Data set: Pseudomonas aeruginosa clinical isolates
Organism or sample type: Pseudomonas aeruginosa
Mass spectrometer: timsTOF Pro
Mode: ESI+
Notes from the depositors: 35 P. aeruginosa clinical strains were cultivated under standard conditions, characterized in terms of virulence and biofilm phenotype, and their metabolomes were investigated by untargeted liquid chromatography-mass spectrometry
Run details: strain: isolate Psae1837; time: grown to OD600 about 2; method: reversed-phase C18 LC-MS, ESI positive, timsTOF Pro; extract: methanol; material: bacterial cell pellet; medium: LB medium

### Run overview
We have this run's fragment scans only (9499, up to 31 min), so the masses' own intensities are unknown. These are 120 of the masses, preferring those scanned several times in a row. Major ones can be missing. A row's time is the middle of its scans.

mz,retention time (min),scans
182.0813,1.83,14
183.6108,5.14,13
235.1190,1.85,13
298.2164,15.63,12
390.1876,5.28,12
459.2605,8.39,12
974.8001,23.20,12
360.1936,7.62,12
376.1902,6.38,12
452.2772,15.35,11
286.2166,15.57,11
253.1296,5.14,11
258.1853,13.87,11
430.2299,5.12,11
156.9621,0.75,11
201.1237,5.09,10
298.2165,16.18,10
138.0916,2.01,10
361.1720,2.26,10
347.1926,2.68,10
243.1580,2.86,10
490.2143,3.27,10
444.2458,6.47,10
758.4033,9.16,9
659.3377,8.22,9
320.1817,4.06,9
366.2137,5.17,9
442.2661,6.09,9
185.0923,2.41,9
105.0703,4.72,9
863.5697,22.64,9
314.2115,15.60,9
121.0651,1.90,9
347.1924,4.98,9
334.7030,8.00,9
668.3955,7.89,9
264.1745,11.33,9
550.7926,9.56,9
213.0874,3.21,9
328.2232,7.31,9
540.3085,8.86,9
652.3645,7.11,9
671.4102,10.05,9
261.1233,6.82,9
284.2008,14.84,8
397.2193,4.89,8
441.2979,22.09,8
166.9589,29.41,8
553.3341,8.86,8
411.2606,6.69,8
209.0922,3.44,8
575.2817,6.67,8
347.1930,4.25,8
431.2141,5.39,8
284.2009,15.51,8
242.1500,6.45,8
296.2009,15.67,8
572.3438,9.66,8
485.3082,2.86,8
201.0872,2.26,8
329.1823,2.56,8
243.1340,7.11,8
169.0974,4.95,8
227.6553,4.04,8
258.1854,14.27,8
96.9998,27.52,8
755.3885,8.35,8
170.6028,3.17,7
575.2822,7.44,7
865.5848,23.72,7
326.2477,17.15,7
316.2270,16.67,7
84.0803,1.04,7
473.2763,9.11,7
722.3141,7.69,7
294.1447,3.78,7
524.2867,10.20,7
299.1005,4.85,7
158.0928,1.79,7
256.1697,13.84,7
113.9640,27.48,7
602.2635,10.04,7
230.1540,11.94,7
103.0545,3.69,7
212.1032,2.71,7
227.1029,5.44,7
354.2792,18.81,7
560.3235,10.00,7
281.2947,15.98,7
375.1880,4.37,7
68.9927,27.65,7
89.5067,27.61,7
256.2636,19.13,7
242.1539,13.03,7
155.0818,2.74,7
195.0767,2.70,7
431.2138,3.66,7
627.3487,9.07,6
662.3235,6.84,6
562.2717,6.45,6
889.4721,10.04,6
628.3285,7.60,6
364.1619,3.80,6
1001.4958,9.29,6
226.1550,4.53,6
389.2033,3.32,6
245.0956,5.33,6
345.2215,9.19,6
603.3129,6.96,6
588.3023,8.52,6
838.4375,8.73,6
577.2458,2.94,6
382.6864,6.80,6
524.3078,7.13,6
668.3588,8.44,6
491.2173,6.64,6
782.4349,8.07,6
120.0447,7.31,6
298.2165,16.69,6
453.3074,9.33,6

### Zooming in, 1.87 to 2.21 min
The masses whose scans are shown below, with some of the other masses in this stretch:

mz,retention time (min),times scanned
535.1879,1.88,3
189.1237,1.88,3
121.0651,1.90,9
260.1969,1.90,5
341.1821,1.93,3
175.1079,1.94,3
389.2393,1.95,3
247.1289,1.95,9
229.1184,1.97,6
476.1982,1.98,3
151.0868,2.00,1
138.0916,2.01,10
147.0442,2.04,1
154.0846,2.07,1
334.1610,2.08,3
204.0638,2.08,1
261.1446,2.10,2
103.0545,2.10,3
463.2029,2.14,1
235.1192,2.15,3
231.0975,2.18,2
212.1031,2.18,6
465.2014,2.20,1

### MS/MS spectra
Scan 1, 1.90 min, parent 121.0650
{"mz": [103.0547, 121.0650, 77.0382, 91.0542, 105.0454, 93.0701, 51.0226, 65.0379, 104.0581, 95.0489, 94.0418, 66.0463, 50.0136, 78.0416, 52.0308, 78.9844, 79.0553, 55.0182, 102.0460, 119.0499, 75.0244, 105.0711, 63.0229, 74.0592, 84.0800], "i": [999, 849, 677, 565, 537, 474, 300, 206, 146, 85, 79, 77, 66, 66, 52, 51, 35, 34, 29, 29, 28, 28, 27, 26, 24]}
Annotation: Composition C8H9O+; not identified further. (p = 1.00)

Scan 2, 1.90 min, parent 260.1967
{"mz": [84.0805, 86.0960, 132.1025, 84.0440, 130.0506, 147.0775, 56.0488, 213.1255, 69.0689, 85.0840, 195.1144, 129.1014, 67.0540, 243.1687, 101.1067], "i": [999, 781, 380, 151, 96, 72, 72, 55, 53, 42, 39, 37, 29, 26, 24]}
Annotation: Likely formula C12H25N3O3 ([M+H]+, ion C12H26N3O3+). (p = 0.93)

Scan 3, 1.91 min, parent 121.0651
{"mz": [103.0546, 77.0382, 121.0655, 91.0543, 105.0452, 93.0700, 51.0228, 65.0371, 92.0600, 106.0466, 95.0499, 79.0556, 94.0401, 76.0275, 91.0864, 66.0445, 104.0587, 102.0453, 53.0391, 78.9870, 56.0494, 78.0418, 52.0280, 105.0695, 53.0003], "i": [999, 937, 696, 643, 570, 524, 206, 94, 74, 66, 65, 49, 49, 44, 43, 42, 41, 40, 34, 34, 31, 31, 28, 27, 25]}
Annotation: Composition C8H9O+; not identified further. (p = 1.00)

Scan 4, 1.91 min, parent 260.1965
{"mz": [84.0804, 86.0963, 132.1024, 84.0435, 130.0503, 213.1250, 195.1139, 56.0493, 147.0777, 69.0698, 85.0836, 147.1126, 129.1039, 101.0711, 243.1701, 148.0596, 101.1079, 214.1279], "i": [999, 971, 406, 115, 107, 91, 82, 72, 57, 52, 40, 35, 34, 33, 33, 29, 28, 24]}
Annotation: Likely formula C12H25N3O3 ([M+H]+, ion C12H26N3O3+). (p = 0.94).
Ranked candidates for C12H25N3O3 [M+H]+: 0.17 isoleucyl-lysine, CCC(C)C(N)C(=O)NC(CCCCN)C(=O)O | 0.10 leucyllysine, CC(C)CC(N)C(=O)NC(CCCCN)C(=O)O | 0.04 H-Lys-Leu-OH, CC(C)CC(NC(=O)C(N)CCCCN)C(=O)O | 0.04 Lysyl-Isoleucine, CCC(C)C(NC(=O)C(N)CCCCN)C(=O)O | 0.65 none of these

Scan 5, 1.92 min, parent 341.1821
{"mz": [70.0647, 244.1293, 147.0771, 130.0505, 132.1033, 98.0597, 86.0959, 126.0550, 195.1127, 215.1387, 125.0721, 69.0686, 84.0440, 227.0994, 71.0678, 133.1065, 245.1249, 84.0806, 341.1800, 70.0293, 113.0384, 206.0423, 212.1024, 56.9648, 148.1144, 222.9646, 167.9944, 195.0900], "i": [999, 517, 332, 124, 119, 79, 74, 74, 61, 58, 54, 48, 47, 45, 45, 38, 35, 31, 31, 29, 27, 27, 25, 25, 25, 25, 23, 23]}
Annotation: Assigned product ions: 244.1293 C10H18N3O4+, 147.0771 C5H11N2O3+, 70.0647 C4H8N+. [M+H]+ of C15H24N4O5; probably Pro-Pro-Gln, NC(=O)CCC(NC(=O)C1CCCN1C(=O)C1CCCN1)C(=O)O or a near isomer. (p = 0.72) Class: Polypeptides.

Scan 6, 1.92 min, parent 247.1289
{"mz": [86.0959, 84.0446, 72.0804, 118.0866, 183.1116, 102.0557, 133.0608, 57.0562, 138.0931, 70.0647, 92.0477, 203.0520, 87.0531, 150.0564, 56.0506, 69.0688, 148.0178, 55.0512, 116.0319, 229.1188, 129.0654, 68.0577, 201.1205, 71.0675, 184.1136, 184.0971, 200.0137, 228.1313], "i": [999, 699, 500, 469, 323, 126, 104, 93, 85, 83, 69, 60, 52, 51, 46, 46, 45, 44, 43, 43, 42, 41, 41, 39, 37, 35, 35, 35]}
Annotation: Mass differences fit C5H7NO3 to 118.0866. Assigned ions: 118.0866 C5H12NO2+, 86.0959 C5H12N+, 84.0446 C4H6NO+, 72.0804 C4H10N+. [M+H]+ of C10H18N2O5; a weak lead is H-glu-val-oh, CC(C)C(NC(=O)C(N)CCC(=O)O)C(=O)O or something close to it. (p = 0.51). Class: Carboxylic acids and derivatives.
Ranked candidates for C10H18N2O5 [M+H]+: 0.42 H-glu-val-oh, CC(C)C(NC(=O)C(N)CCC(=O)O)C(=O)O | 0.05 gamma-glutamylvaline, CC(C)C(NC(=O)CCC(N)C(=O)O)C(=O)O | 0.53 none of these

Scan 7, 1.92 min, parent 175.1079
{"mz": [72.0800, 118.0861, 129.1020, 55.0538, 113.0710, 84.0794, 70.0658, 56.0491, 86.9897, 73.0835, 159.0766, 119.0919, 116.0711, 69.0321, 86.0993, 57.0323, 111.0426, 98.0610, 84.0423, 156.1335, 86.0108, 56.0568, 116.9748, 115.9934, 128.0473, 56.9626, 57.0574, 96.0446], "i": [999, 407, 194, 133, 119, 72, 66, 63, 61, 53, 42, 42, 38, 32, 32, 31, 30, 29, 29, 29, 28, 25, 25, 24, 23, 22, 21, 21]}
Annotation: Mass differences fit CH2O2 to 129.1020. [M+H]+ of C7H14N2O3; probably Gly-Val, CC(C)C(NC(=O)CN)C(=O)O or a near isomer. (p = 0.75) Class: Carboxylic acids and derivatives. A better scan would help confirm this.

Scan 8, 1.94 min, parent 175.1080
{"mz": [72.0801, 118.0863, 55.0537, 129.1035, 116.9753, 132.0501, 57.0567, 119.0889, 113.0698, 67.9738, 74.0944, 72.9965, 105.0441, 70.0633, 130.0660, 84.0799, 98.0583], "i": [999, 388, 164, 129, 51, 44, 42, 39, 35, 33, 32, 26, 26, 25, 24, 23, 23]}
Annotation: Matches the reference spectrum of Gly-Val. Formula C7H14N2O3, ion [M+H]+, structure CC(C)C(NC(=O)CN)C(=O)O. Class: Carboxylic acids and derivatives.

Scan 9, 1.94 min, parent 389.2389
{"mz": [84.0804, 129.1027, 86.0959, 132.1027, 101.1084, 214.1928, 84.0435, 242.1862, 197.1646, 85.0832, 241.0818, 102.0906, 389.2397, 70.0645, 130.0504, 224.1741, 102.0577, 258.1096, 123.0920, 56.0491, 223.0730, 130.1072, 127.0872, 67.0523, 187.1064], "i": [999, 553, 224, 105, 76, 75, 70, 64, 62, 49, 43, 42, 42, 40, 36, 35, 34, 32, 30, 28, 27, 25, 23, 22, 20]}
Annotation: Peaks explained: 129.1027 C6H13N2O+, 86.0959 C5H12N+, 84.0804 C5H10N+. [M+H]+ of C17H32N4O6; a weak lead is Lys-Ile-Glu, CCC(C)C(NC(=O)C(N)CCCCN)C(=O)NC(CCC(=O)O)C(=O)O or something close to it. (p = 0.51).
Ranked candidates for C17H32N4O6 [M+H]+: 0.29 Lys-Ile-Glu, CCC(C)C(NC(=O)C(N)CCCCN)C(=O)NC(CCC(=O)O)C(=O)O | 0.09 Lys-Leu-Glu, CC(C)CC(NC(=O)C(N)CCCCN)C(=O)NC(CCC(=O)O)C(=O)O | 0.62 none of these

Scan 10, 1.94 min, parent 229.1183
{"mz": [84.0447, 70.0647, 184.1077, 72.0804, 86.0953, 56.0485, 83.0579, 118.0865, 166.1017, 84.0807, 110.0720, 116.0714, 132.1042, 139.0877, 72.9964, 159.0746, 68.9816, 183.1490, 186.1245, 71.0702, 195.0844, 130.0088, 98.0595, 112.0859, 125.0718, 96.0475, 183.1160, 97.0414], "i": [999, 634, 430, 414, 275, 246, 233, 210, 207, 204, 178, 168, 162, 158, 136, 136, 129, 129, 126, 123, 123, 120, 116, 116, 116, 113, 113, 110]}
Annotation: Assigned product ions: 84.0447 C4H6NO+, 70.0647 C4H8N+. Composition C10H17N2O4+; not identified further. (p = 0.98). Class: Carboxylic acids and derivatives.
Ranked candidates for C10H16N2O4 [M+H]+: 0.18 Pyroglutamylvaline, CC(C)C(NC(=O)C1CCC(=O)N1)C(=O)O | 0.82 none of these

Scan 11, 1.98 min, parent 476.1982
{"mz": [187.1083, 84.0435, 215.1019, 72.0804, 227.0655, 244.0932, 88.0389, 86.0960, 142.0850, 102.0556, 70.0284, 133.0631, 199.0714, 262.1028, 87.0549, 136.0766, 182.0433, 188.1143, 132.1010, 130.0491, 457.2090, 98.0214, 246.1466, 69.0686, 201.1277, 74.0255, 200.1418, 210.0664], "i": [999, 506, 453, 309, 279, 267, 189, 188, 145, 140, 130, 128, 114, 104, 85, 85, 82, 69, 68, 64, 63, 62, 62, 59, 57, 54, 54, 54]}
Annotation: Likely formula C18H29N5O10 ([M+H]+, ion C18H30N5O10+). (p = 0.96). Class: Polypeptides.
Ranked candidates for C18H29N5O10 [M+H]+: 0.17 CC(C)C(NC(=O)C(N)CC(=O)O)C(=O)NC(CCC(=O)O)C(=O)NC(CC(N)=O)C(=O)O (in silico) | 0.83 none of these

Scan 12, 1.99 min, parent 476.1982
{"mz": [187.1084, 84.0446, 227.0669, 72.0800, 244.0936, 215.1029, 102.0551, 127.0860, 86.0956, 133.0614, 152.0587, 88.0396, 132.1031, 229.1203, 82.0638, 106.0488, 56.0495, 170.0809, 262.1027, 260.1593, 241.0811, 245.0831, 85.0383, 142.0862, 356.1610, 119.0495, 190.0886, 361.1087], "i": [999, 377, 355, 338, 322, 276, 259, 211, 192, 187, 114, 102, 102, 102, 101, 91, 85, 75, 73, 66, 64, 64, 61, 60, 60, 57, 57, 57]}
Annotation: Likely formula C18H29N5O10 ([M+H]+, ion C18H30N5O10+). (p = 0.95). Class: Polypeptides.
Ranked candidates for C18H29N5O10 [M+H]+: 0.17 CC(C)C(NC(=O)C(N)CC(=O)O)C(=O)NC(CCC(=O)O)C(=O)NC(CC(N)=O)C(=O)O (in silico) | 0.83 none of these

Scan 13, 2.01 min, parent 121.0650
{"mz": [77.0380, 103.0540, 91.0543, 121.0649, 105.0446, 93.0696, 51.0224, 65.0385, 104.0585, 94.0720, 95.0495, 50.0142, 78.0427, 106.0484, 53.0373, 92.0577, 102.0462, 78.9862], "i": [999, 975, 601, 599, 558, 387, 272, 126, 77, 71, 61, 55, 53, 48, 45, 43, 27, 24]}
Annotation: Composition C8H9O+; not identified further. (p = 1.00) Class: Benzene and substituted derivatives.

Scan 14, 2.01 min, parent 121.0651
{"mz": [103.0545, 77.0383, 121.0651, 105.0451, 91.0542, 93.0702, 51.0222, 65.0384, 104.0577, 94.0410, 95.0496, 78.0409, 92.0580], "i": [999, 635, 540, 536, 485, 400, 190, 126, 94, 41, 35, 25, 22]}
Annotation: Assigned product ions: 103.0545 C8H7+, 93.0702 C7H9+, 91.0542 C7H7+, 77.0383 C6H5+, 65.0384 C5H5+, 51.0222 C4H3+. Composition C8H9O+; not identified further. (p = 1.00)

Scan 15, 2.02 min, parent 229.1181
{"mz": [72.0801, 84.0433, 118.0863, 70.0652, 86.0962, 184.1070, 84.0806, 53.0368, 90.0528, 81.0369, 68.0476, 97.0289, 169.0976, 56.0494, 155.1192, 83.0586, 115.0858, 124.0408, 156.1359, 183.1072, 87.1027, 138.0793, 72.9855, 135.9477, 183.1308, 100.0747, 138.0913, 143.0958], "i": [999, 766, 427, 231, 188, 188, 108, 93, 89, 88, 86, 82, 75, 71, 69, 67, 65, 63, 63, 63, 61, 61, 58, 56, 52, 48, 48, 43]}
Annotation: Peaks explained: 118.0863 C5H12NO2+, 86.0962 C5H12N+, 72.0801 C4H10N+, 70.0652 C4H8N+. Composition C10H17N2O4+; not identified further. (p = 0.99) Class: Carboxylic acids and derivatives.

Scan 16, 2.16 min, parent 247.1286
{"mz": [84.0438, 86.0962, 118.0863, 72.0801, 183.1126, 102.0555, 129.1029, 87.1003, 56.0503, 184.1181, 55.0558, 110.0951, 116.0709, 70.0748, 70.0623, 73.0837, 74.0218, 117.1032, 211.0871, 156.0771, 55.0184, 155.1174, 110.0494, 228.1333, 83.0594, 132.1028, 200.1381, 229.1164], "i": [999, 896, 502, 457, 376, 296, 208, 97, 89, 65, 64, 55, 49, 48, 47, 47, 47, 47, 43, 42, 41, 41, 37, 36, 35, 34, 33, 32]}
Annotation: Composition C10H19N2O5+; not identified further. (p = 1.00) Class: Carboxylic acids and derivatives.

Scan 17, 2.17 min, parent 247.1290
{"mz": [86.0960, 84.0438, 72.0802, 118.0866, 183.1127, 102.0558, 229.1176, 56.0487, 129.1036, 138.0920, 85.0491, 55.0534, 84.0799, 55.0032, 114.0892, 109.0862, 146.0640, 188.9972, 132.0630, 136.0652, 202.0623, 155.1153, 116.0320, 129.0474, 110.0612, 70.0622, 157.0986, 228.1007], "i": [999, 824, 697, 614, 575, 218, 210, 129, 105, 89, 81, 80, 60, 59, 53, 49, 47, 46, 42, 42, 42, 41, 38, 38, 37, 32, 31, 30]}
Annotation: Composition C10H19N2O5+; not identified further. (p = 1.00)

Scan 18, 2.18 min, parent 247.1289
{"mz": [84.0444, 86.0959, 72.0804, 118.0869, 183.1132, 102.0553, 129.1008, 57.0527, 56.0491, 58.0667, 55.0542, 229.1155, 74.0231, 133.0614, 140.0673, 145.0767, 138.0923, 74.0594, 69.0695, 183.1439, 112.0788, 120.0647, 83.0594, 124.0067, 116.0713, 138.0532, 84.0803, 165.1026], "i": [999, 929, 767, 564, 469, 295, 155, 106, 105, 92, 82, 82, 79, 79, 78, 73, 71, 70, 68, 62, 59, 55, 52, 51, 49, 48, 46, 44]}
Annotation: Composition C10H19N2O5+; not identified further. (p = 1.00) Class: Carboxylic acids and derivatives.

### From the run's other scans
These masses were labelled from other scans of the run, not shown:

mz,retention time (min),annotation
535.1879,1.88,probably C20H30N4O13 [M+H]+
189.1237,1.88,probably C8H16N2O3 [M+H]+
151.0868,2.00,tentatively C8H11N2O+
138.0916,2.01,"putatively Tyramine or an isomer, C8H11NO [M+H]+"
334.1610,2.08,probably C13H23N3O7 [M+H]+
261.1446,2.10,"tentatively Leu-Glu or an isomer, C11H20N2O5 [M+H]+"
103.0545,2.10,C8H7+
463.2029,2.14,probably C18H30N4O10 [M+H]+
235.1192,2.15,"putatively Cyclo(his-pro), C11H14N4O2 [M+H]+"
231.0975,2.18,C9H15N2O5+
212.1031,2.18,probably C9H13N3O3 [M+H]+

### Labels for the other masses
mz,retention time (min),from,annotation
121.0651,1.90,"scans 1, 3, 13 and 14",C8H9O+
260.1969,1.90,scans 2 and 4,probably C12H25N3O3 [M+H]+
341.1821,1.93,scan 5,"likely Pro-Pro-Gln or an isomer, C15H24N4O5 [M+H]+"
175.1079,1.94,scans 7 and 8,"likely Gly-Val or an isomer, C7H14N2O3 [M+H]+"
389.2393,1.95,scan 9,"tentatively Lys-Ile-Glu or an isomer, C17H32N4O6 [M+H]+"
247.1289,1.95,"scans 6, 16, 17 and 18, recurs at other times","tentatively H-glu-val-oh or an isomer, C10H18N2O5 [M+H]+ (perhaps background, or a peak's tail)"
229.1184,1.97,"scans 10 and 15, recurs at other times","C10H17N2O4+ (perhaps background, or a peak's tail)"
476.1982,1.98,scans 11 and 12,probably C18H29N5O10 [M+H]+
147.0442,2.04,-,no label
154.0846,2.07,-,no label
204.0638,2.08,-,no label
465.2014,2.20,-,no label